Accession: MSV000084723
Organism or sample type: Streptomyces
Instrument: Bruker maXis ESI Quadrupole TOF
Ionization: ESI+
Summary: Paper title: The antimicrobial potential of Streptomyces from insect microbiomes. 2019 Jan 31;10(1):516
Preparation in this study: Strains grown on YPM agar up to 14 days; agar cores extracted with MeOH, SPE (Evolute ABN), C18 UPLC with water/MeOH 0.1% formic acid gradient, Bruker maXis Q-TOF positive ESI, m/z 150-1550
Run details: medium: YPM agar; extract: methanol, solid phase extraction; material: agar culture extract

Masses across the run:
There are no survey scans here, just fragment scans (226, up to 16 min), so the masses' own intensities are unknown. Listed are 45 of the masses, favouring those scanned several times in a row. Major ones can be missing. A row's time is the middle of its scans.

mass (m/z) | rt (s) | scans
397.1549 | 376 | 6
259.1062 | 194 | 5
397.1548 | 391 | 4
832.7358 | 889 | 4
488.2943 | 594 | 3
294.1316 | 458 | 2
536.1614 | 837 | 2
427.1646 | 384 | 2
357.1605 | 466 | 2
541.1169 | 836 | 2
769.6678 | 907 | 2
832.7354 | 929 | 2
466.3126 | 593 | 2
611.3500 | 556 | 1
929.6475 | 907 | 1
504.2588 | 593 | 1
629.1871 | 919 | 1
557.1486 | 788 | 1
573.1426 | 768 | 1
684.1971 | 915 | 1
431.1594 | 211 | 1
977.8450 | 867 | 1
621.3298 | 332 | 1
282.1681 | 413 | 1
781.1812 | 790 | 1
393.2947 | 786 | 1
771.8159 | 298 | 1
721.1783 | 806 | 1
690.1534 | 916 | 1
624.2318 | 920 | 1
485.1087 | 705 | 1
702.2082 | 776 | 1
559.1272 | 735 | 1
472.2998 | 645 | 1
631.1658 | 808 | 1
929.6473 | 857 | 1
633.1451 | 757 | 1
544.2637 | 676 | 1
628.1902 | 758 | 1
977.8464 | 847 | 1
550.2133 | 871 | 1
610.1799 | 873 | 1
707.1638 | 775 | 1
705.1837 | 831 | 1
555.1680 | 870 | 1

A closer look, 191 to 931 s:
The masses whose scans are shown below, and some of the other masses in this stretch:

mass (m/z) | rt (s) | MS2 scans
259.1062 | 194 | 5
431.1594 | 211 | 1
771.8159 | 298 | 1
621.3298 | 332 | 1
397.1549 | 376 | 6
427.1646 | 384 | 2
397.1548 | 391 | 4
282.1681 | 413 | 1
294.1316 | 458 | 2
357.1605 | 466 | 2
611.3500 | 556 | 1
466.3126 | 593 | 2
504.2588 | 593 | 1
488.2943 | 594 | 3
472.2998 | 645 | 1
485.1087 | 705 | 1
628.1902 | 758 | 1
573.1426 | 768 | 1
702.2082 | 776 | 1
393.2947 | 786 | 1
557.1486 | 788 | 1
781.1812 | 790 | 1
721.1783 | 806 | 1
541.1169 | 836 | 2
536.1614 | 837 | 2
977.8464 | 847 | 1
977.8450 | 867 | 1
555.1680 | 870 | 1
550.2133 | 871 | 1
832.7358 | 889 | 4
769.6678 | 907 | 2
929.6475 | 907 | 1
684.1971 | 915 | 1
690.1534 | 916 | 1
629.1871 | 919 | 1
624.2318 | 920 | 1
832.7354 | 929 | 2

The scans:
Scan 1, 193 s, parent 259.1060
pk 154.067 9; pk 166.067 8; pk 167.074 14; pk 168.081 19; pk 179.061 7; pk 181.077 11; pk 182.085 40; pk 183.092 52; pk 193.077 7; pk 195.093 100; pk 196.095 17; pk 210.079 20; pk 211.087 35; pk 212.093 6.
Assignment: Reads as calcium adduct ion (CaC10H21NO4+).

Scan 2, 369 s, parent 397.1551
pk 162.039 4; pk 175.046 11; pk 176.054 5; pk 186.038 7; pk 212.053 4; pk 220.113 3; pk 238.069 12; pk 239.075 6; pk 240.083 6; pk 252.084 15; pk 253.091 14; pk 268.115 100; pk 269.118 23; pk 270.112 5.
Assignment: Ranked ion formulas (unconfirmed): C22H25N2O3S+ 0.13. Precursor loses C5H7NO3 to 268.115.

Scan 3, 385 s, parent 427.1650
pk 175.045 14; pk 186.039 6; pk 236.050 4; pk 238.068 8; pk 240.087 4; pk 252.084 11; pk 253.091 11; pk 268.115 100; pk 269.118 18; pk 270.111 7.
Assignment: Ranked ion formulas (unconfirmed): C23H27N2O4S+ 0.08.

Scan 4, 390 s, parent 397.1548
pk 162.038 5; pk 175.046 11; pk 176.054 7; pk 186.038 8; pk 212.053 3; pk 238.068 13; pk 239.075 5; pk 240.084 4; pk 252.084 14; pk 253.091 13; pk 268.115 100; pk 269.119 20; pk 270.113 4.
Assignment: Ranked ion formulas (unconfirmed): C22H25N2O3S+ 0.16. Precursor loses C5H7NO3 to 268.115.

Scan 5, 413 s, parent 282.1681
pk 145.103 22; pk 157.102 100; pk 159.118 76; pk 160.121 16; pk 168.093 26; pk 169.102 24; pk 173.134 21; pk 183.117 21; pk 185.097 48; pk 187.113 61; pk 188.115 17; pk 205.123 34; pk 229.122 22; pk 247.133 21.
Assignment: The ion is C15H24NO4+.
Fragment ions:
  145.103 = C11H13+
  157.102 = C12H13+
  159.118 = C12H15+
  169.102 = C13H13+
  173.134 = C13H17+
  183.117 = C14H15+
  185.097 = C13H13O+
  187.113 = C13H15O+
  205.123 = C13H17O2+ (C2H7NO2 lost)
  229.122 = C15H17O2+ (2 H2O + NH3 lost)
  247.133 = C15H19O3+ (H2O + NH3 lost)

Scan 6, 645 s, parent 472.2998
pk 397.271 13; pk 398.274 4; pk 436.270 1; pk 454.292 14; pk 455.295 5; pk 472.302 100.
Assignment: Tentatively glycodeoxycholic acid, CC(CCC(=O)NCC(=O)O)C1CCC2C3CCC4CC(O)CCC4(C)C3CC(O)C12C (C26H43NO5, [M+Na]+). Likely class: Steroids and steroid derivatives.
Fragment ions:
  397.271 = C24H38NaO3+ (C2H5NO2 lost)
  454.292 = C26H41NNaO4+ (H2O lost)
  472.302 = C26H43NNaO5+ precursor
Candidates for C26H43NO5 [M+Na]+, with the chance of each:
  glycodeoxycholic acid, CC(CCC(=O)NCC(=O)O)C1CCC2C3CCC4CC(O)CCC4(C)C3CC(O)C12C 0.68
  Glycoursodeoxycholic acid, CC(CCC(=O)NCC(=O)O)C1CCC2C3C(O)CC4CC(O)CCC4(C)C3CCC12C 0.04
  Glycohyodeoxycholic acid, CC(CCC(=O)NCC(=O)O)C1CCC2C3CC(O)C4CC(O)CCC4(C)C3CCC12C 0.04
  something else 0.24

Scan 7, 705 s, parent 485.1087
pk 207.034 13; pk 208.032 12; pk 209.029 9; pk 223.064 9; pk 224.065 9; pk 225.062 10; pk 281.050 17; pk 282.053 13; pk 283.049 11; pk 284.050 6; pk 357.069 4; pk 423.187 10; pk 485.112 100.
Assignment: Likely siloxane background ion.

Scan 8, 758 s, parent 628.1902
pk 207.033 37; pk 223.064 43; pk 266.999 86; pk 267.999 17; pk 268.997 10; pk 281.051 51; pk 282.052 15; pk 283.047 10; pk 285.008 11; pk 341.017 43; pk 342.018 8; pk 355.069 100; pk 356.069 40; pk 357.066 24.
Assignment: No annotation.

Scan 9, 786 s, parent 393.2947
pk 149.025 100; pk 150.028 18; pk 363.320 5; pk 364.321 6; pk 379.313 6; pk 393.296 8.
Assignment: Best ion formula, uncertain: C22H42NaO4+. This scan alone may not settle the call. Some main peaks are unassigned, so the spectrum may be mixed.

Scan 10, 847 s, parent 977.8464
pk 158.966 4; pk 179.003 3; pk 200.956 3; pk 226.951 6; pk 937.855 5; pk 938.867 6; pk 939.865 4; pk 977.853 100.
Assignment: Likely siloxane background ion. This scan alone may not settle the call.

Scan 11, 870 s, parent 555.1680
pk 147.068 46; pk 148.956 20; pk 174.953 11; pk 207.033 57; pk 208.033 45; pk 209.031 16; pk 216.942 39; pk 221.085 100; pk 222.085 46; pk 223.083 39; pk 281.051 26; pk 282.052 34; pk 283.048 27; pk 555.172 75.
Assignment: Likely siloxane background ion.

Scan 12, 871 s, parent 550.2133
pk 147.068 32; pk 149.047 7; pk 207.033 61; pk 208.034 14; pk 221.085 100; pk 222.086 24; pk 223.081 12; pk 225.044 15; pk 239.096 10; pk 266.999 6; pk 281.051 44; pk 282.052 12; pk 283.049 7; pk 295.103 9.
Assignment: Likely siloxane background ion.

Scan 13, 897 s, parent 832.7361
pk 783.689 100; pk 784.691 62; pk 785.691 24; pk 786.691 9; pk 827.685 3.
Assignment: Best ion formula, uncertain: C52H98NO6+.
Fragment ions:
  783.689 = C51H91O5+
  784.691 = C50H90NO5+
  786.691 = C50H92NO5+ (C2H6O lost)

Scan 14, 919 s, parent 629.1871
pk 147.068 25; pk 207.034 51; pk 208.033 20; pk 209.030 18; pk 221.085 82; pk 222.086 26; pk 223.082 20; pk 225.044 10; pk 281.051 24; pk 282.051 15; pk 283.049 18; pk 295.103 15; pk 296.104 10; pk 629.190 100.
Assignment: Likely siloxane background ion.

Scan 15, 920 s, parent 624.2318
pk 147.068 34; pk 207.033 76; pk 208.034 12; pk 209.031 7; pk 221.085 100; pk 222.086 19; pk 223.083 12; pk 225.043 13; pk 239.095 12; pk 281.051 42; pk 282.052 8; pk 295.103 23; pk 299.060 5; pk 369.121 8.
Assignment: Likely siloxane background ion.

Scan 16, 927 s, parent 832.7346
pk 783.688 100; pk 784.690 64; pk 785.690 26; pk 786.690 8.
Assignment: Best ion formula, uncertain: C52H98NO6+.
Fragment ions:
  783.688 = C51H91O5+
  784.690 = C50H90NO5+

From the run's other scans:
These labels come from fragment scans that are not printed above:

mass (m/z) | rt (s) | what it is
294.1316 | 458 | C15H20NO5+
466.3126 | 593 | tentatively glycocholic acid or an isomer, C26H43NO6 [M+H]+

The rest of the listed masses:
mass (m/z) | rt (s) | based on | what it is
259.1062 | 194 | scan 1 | probably a calcium adduct ion
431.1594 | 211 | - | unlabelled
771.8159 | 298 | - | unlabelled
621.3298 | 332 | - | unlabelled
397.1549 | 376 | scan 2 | unlabelled
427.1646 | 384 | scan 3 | unlabelled
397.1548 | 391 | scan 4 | unlabelled
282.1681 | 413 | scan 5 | C15H24NO4+
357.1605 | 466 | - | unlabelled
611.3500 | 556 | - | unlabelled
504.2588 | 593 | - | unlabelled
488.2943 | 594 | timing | probably [M+Na]+ of the molecule that gives 466.3126 (tentatively glycocholic acid or an isomer)
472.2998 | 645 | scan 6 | tentatively glycodeoxycholic acid, C26H43NO5 [M+Na]+
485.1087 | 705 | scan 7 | probably a siloxane background ion
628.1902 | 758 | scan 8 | unlabelled
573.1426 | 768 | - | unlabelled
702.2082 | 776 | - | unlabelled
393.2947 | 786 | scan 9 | tentatively C22H42NaO4+ (the spectrum may be mixed)
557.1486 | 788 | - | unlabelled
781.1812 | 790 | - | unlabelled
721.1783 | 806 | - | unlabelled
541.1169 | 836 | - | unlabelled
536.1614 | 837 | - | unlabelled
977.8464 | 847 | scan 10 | probably a siloxane background ion
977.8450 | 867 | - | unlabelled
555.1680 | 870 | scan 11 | probably a siloxane background ion
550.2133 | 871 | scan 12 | probably a siloxane background ion
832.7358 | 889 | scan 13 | tentatively C52H98NO6+
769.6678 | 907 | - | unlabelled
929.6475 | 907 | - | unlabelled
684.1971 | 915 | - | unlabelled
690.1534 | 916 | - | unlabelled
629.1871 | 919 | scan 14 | probably a siloxane background ion
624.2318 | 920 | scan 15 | probably a siloxane background ion
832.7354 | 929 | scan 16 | tentatively C52H98NO6+

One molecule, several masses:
- At 593 s, 2 masses probably come from one molecule, tentatively glycocholic acid or an isomer (C26H43NO6): 466.3126 [M+H]+ and 488.2943 [M+Na]+.